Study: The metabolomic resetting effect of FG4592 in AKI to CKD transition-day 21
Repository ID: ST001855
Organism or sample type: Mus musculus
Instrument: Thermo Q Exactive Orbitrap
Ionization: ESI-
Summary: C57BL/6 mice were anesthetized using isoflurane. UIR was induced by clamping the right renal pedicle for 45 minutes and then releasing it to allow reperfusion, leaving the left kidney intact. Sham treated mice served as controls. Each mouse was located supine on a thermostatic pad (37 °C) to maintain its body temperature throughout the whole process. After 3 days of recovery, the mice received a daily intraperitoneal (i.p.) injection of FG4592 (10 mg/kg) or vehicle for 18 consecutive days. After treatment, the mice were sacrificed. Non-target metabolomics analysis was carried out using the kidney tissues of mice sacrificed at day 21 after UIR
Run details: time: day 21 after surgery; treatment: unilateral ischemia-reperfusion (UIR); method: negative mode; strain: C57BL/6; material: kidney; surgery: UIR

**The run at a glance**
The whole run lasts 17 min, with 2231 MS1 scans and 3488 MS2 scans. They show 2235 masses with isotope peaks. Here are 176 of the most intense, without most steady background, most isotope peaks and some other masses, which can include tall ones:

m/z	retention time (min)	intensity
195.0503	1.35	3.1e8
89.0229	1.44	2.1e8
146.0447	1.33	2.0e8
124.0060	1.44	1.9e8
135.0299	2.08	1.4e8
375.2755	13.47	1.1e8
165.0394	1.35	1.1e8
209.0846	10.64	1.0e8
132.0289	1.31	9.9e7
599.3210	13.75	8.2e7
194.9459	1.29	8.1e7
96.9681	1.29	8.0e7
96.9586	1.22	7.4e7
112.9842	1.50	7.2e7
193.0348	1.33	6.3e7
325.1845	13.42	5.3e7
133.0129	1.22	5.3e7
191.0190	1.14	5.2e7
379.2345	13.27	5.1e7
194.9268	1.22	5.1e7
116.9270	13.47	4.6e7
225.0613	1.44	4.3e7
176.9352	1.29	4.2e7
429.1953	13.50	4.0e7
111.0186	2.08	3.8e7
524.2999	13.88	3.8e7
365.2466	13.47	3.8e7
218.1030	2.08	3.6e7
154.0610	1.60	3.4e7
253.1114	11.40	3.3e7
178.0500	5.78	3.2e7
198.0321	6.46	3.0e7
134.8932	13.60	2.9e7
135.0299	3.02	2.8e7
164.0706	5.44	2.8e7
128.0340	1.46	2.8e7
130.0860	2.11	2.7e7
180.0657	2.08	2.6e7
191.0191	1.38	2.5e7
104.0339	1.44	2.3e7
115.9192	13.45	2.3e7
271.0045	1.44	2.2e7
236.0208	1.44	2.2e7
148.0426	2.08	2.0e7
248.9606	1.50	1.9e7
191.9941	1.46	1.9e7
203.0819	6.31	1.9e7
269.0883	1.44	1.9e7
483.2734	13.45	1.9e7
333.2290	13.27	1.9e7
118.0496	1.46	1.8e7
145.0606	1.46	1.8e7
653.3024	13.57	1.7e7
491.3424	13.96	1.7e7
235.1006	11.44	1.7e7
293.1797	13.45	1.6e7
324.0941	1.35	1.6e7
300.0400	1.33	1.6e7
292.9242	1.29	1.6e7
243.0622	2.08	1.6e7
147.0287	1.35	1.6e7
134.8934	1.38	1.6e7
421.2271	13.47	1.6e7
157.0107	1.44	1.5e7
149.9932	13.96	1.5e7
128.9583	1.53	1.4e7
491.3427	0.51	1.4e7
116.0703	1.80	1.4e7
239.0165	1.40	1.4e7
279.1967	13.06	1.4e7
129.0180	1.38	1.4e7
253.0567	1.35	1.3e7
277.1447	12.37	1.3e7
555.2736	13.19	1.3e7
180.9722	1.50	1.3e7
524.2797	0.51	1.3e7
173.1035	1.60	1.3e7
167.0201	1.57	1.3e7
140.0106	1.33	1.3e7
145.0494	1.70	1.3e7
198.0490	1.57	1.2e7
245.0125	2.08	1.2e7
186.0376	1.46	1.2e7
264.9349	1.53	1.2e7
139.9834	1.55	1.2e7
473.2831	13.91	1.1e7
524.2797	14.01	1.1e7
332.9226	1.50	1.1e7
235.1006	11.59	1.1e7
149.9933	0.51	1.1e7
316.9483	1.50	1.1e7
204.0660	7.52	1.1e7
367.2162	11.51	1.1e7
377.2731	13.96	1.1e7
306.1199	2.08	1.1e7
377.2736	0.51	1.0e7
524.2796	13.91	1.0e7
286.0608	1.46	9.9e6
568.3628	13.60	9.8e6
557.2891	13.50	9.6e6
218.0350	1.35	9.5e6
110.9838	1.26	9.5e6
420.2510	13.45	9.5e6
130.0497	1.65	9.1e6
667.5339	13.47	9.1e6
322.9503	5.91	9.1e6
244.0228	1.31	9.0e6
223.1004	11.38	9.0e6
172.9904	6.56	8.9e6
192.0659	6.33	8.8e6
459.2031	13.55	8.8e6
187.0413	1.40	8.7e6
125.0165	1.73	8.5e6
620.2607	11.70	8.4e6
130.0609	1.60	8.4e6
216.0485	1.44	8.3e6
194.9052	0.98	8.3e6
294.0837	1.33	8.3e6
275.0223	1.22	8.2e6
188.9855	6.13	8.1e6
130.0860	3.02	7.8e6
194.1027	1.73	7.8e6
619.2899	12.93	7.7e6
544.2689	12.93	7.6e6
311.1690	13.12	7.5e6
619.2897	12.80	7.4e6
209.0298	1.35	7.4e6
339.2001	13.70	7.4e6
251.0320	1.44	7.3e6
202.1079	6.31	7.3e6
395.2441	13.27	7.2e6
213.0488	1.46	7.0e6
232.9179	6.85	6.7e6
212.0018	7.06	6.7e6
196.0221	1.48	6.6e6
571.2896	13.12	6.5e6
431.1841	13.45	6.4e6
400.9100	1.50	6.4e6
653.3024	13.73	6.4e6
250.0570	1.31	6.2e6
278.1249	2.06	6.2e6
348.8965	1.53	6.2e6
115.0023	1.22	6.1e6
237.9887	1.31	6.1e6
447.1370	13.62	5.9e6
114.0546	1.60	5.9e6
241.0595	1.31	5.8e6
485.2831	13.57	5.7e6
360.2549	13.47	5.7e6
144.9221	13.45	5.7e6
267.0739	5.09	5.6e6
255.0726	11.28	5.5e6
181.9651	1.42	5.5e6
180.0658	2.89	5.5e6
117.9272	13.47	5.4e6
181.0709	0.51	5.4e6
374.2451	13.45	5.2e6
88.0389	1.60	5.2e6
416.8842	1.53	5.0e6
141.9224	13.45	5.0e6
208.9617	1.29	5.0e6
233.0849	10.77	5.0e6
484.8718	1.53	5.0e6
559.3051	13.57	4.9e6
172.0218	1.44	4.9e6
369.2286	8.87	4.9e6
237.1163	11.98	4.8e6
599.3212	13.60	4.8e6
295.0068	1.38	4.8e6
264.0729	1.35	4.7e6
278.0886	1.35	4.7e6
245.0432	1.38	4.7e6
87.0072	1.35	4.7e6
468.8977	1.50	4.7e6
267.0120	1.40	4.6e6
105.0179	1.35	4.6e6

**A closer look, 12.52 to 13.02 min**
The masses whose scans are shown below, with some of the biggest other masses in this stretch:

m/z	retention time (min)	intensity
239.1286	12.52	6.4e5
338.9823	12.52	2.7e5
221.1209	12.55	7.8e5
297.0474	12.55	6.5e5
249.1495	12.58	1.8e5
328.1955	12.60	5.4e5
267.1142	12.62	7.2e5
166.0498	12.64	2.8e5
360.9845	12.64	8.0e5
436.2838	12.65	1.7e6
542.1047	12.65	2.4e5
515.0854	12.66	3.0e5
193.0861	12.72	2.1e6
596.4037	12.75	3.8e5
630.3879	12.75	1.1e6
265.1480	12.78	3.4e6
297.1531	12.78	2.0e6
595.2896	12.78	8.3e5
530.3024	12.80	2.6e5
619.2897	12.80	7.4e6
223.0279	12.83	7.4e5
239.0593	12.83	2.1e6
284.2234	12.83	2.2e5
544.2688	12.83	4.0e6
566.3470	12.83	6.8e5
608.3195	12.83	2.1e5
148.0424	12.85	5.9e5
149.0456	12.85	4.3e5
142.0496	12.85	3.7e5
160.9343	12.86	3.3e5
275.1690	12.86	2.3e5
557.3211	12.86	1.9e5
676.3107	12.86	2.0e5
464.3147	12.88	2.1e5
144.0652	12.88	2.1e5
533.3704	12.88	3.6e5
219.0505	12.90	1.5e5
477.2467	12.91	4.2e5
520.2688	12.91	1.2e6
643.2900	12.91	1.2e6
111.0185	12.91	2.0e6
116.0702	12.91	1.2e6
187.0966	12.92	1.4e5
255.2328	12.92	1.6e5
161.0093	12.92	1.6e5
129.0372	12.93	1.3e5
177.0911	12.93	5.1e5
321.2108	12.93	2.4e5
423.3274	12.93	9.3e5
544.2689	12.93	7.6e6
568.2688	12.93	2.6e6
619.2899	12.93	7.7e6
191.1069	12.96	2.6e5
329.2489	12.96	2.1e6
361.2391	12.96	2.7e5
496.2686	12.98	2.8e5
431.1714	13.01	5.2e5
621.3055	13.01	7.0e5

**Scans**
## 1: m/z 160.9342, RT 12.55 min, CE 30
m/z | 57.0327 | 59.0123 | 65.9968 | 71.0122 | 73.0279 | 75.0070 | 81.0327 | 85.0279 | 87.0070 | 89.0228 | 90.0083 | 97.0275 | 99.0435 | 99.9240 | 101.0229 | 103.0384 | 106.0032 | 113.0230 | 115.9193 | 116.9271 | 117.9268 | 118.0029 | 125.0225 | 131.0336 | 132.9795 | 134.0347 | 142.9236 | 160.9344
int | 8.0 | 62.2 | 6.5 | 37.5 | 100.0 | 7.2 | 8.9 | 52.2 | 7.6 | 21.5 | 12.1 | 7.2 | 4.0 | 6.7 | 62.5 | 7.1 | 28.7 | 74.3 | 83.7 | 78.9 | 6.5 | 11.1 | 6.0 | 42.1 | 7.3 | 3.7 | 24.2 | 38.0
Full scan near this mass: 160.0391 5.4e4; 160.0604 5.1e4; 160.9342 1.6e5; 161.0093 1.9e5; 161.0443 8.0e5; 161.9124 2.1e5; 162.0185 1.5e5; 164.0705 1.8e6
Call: Formula: undetermined. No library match. The spectrum may be mixed.

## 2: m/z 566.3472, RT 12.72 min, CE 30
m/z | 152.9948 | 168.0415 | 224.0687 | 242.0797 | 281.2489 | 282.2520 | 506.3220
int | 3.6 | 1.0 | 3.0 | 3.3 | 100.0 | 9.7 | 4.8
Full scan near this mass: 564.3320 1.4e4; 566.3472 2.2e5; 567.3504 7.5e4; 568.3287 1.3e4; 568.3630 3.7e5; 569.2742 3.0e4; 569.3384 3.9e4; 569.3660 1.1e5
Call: Fragments are those of a lysophosphatidylcholine. Mass fits LPC 18:1, C26H52NO7P, as [M+HCOO]-. Double-bond position and branching are not determined.
Peaks: 281.2489 C18H33O2-; 506.3220 C25H49NO7P- loss of C2H4O2

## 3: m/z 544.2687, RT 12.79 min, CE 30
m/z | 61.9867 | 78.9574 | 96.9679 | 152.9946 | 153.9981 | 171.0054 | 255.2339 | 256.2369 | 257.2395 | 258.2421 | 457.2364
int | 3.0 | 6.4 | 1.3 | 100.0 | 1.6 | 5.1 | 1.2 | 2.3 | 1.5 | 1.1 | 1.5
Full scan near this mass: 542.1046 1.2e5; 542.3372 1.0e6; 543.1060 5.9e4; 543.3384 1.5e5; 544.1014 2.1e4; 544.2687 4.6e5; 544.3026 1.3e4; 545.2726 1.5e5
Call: [M-H]- of LPS 20:4, C26H44NO9P.
Peaks: 78.9574 O3P-; 152.9946 C3H6O5P-

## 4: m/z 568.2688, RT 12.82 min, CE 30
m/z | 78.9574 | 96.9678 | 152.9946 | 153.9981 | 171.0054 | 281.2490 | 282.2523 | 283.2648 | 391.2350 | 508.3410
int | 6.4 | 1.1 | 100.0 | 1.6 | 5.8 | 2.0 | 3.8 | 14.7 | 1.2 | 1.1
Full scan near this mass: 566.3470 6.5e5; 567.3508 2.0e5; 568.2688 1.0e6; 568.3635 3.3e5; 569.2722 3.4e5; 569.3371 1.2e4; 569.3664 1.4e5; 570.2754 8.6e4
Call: A weak lead: LPS 22:6, C28H44NO9P, [M-H]-.
Peaks: 78.9574 O3P-; 152.9946 C3H6O5P-; 283.2648 C18H35O2-

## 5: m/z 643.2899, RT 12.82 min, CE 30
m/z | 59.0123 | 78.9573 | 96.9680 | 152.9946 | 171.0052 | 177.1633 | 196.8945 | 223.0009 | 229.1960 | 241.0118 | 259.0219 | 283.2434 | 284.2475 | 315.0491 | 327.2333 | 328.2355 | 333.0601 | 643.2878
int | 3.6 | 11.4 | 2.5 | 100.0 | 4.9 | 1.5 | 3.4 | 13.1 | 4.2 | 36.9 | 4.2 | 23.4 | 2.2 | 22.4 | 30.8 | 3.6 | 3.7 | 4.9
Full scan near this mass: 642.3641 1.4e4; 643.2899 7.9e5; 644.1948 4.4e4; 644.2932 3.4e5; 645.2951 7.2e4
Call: Lipid: LPI 22:6 (C31H49O12P, [M-H]-).
Peaks: 78.9573 O3P-; 152.9946 C3H6O5P-; 229.1960 C17H25-; 283.2434 C21H31-; 327.2333 C22H31O2-; 643.2878 C31H48O12P- precursor

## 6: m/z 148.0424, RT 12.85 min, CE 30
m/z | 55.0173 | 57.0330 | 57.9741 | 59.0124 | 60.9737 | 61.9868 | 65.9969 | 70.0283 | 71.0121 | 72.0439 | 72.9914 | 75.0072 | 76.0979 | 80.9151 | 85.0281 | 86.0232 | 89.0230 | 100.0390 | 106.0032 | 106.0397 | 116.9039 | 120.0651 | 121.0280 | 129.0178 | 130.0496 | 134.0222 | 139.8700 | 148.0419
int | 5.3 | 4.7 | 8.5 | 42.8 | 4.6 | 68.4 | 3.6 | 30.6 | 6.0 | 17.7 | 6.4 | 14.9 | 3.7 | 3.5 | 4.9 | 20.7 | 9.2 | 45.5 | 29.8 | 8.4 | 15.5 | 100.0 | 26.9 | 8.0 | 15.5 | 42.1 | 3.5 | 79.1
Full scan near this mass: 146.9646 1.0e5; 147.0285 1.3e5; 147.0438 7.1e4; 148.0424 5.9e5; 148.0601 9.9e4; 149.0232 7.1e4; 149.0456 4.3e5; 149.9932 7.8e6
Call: Neutral losses: CH4S to 100.0390. Fragments with one fitting formula: 86.0232 C3H4NO2-, 72.0439 C3H6NO-, 71.0121 C3H3O2-, 70.0283 C3H4NO-, 59.0124 C2H3O2-, 55.0173 C3H3O-. Formula: undetermined. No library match.

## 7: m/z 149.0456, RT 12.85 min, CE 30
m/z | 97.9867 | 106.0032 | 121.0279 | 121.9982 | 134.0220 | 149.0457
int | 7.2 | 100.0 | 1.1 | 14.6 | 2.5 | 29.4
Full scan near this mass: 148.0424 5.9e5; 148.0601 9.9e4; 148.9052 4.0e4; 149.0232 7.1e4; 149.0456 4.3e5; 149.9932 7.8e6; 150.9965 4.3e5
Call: The ion is C5H9O5-. Another ion of the same compound would help confirm this. Much of the strong signal is not assigned to this ion.

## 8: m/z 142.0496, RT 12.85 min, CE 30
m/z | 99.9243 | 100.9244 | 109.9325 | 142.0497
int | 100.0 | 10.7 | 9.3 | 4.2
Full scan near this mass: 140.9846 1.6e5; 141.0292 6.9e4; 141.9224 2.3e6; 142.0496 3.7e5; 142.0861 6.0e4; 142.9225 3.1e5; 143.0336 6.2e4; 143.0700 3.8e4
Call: Reads as inorganic or metal-containing ion. The spectrum may be mixed.

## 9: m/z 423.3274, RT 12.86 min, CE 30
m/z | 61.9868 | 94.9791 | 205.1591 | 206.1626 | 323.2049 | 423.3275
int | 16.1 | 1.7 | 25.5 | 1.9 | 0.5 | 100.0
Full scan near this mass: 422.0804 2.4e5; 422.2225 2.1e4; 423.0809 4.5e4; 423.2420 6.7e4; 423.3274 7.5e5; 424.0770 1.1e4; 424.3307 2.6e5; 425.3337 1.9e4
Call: Tentative formulas, best first: C23H43N4O3- 0.09. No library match.

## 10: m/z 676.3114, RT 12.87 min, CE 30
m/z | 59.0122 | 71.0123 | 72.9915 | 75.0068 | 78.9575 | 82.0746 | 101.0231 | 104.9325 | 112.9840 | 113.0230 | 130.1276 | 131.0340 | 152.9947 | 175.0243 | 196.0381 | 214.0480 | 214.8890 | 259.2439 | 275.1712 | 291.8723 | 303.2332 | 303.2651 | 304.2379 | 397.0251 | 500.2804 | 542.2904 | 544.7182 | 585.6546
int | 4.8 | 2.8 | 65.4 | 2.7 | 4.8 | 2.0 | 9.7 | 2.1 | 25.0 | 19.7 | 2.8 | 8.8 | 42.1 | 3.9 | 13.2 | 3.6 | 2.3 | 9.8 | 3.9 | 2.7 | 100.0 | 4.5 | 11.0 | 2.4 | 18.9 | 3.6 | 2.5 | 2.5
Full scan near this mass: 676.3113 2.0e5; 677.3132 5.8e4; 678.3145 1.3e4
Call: Neutral losses: C6H8O6 to 500.2804. Fragments with one fitting formula: 72.9915 C2HO3-. Formula: undetermined. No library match.

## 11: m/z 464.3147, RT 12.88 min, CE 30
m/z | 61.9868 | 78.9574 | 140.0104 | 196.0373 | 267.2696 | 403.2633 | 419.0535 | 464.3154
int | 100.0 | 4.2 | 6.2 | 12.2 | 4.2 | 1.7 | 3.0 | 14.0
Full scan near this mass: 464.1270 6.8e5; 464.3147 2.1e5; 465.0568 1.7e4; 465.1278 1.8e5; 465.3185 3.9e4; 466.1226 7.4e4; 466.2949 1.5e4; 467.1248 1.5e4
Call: Ion formula probably C23H47NO6P-. The spectrum may be mixed.
Peaks: 78.9574 O3P-; 140.0104 C2H7NO4P-; 267.2696 C18H35O- loss of C5H12NO5P; 464.3154 C23H47NO6P- precursor

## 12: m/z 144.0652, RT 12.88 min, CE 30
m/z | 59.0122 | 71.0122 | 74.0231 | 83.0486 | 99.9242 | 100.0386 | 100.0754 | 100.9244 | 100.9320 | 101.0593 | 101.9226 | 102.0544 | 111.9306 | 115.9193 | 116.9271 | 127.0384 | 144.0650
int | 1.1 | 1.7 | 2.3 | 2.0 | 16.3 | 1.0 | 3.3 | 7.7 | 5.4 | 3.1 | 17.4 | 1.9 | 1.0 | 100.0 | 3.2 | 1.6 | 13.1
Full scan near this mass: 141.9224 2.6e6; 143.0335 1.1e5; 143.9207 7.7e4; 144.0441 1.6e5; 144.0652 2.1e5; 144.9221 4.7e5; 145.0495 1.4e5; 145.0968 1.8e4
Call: Likely formula C6H11NO3 ([M-H]-, ion C6H10NO3-). Much of the strong signal is not assigned to this ion. The spectrum may be mixed.

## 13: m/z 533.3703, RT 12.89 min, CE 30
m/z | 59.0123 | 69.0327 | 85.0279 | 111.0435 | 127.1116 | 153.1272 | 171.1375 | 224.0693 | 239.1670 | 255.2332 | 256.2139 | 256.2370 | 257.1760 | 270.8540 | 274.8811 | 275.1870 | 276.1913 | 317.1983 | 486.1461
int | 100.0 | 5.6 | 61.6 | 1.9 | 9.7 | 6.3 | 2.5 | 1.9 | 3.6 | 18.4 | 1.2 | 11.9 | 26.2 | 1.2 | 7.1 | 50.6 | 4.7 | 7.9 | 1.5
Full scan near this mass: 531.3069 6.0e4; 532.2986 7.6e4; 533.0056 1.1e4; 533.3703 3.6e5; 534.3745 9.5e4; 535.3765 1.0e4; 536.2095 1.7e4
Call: Fragments with one fitting formula: 59.0123 C2H3O2-. Tentative formulas, best first: C27H54N2O6P- 0.13. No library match.

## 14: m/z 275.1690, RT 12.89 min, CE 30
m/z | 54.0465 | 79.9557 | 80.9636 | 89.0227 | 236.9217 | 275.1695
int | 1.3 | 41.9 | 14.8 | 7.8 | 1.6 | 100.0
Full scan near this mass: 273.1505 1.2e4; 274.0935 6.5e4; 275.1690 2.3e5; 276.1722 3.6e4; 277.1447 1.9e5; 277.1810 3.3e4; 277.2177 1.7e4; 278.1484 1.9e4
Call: Fragments with one fitting formula: 89.0227 C3H5O3-. Commonly read as 89.0227 (lactate), though other structures fit. Tentative formulas, best first: C14H27O3S- 0.25. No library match.

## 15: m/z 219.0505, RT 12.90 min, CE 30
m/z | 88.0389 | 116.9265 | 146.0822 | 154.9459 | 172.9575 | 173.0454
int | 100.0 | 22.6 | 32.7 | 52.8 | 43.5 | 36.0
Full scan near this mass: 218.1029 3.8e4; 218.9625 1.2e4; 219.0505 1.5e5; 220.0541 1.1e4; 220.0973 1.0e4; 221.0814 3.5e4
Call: Neutral losses: CH2O2 to 173.0454. Fragments with one fitting formula: 88.0389 C3H6NO2-. Formula: undetermined. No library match.

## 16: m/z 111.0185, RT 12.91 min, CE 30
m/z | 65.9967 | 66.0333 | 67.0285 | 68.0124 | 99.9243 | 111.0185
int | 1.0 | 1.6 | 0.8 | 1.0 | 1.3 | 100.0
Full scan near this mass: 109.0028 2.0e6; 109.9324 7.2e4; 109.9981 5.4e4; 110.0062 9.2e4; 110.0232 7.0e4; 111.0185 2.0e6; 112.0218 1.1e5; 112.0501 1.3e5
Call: Likely formula C4H4N2O2 ([M-H]-, ion C4H3N2O2-).

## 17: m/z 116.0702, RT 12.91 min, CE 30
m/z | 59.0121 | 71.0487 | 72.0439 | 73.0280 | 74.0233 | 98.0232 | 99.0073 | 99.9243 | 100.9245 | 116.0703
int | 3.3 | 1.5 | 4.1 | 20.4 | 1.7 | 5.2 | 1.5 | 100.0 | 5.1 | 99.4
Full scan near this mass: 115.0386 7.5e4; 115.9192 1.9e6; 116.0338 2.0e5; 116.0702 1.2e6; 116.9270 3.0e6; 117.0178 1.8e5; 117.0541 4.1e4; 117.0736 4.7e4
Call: The ion is C5H10NO2-. The spectrum may be mixed.

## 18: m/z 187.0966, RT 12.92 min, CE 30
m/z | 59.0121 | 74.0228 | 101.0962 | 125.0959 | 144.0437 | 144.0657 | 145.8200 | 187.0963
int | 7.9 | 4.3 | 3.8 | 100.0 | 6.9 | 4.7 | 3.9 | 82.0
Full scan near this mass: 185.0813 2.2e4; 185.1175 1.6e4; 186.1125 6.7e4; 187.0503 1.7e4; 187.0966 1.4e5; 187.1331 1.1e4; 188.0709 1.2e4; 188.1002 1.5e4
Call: Tentatively Azelaic acid, O=C(O)CCCCCCCC(=O)O (C9H16O4, [M-H]-). Class: Fatty Acyls.
Ranked candidates for C9H16O4 [M-H]-: Azelaic acid, O=C(O)CCCCCCCC(=O)O 53%; 3-ethylheptanedioic acid, CCC(CCCC(=O)O)CC(=O)O 6%; 3,4-dimethylheptanedioic acid, CC(CCC(=O)O)C(C)CC(=O)O 5%; none of these 36%
Peaks: 59.0121 C2H3O2- loss of C7H12O2; 125.0959 C8H13O- loss of CH2O3; 187.0963 C9H15O4- precursor

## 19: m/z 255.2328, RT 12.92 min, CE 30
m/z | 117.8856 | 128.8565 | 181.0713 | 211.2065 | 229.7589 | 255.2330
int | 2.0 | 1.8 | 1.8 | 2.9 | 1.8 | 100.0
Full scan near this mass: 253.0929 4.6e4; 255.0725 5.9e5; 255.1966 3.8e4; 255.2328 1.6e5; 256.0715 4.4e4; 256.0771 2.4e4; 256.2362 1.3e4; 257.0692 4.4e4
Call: Ion formula probably C16H31O2-. The spectrum may be mixed.

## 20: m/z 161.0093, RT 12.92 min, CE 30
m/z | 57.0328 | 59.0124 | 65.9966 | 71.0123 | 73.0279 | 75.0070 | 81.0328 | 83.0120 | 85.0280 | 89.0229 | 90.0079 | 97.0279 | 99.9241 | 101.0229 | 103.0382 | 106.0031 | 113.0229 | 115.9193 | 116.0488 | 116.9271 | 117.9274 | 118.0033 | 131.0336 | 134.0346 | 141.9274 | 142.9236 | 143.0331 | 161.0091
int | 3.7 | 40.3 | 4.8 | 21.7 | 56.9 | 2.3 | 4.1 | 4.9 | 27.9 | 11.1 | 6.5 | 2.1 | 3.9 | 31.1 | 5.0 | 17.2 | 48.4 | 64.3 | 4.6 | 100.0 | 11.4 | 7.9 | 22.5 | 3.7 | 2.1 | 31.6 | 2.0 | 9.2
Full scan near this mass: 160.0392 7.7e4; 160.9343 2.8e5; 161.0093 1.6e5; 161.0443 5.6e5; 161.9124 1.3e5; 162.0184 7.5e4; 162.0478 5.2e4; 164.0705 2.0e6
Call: Fragments with one fitting formula: 89.0229 C3H5O3-, 73.0279 C3H5O2-, 71.0123 C3H3O2-, 59.0124 C2H3O2-. Formula: undetermined. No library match. The spectrum may be mixed.

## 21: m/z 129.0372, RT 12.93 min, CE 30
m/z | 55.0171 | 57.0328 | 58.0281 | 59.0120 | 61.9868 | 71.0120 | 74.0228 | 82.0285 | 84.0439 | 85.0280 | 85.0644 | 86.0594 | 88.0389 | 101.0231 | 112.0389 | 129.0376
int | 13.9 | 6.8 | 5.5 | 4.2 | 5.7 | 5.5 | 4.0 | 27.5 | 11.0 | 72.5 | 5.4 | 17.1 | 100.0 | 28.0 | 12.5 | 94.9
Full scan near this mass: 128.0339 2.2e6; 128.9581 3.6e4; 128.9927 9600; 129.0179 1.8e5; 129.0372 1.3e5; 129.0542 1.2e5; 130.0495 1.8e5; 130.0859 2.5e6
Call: Fragments with one fitting formula: 57.0328 C3H5O-, 55.0171 C3H3O-. Formula: undetermined. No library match. The spectrum may be mixed.

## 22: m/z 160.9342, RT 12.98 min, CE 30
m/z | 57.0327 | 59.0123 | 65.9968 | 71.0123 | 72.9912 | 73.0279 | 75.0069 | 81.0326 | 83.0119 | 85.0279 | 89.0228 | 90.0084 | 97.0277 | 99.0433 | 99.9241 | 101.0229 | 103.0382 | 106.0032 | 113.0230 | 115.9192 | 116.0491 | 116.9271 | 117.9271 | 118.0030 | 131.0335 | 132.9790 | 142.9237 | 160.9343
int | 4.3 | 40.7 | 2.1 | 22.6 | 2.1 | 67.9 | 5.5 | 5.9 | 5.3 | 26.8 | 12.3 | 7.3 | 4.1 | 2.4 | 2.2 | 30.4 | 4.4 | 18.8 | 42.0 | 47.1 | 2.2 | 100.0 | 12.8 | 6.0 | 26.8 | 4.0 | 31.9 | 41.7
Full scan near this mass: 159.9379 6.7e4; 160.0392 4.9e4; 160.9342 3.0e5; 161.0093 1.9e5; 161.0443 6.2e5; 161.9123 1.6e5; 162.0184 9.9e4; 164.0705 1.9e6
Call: Reads as inorganic or metal-containing ion. A better scan would help confirm this. The spectrum may be mixed.

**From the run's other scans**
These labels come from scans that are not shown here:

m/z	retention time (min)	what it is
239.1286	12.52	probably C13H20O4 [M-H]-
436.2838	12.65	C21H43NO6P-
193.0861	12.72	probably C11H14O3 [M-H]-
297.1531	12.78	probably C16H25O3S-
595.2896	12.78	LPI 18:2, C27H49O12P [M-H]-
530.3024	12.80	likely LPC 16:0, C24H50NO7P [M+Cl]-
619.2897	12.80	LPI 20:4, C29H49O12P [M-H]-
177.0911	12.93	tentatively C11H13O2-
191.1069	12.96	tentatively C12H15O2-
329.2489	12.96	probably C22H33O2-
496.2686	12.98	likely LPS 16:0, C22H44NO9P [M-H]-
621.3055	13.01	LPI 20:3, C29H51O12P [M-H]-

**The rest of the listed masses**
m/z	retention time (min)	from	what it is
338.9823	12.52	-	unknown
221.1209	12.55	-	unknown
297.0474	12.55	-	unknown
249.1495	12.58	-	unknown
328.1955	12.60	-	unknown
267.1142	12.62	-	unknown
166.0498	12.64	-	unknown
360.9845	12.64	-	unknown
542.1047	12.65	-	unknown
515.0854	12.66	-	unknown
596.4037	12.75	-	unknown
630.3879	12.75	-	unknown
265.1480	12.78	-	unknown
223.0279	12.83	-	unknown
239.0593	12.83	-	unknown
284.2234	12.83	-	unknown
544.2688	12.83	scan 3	LPS 20:4, C26H44NO9P [M-H]-
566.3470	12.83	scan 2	LPC 18:1, C26H52NO7P [M+HCOO]-
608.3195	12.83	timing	probably [M+CF3COO]- of the molecule that gives 530.3024 (likely LPC 16:0)
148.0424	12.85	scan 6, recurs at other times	unknown (perhaps background, or a peak's tail)
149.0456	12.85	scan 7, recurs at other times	probably C5H9O5- (the spectrum may be mixed) (perhaps background, or a peak's tail)
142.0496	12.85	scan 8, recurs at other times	probably an inorganic or metal-containing ion (perhaps background, or a peak's tail)
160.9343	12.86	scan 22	probably an inorganic or metal-containing ion
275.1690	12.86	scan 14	unknown
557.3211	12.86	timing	probably [M+NO3]- of the molecule that gives 530.3024 (likely LPC 16:0)
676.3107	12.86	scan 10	unknown
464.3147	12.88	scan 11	tentatively C23H47NO6P- (the spectrum may be mixed)
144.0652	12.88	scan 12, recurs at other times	probably C6H11NO3 [M-H]- (the spectrum may be mixed) (perhaps background, or a peak's tail)
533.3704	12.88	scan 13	unknown
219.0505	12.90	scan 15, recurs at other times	unknown (perhaps background, or a peak's tail)
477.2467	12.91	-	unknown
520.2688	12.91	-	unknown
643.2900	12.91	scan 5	LPI 22:6, C31H49O12P [M-H]-
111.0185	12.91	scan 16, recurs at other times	probably C4H4N2O2 [M-H]- (perhaps background, or a peak's tail)
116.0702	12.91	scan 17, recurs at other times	probably C5H10NO2- (the spectrum may be mixed) (perhaps background, or a peak's tail)
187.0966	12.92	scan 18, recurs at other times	tentatively Azelaic acid, C9H16O4 [M-H]- (perhaps background, or a peak's tail)
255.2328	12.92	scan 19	tentatively C16H31O2- (the spectrum may be mixed)
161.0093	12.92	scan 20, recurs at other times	unknown (perhaps background, or a peak's tail)
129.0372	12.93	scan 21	unknown
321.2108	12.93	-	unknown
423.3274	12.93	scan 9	unknown
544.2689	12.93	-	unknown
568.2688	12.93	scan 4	tentatively LPS 22:6, C28H44NO9P [M-H]-
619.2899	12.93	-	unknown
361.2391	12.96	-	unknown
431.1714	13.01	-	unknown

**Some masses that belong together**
- At 12.80 min, 3 masses probably come from one molecule, likely LPC 16:0 (C24H50NO7P): 530.3024 [M+Cl]-, 557.3211 [M+NO3]- and 608.3195 [M+CF3COO]-.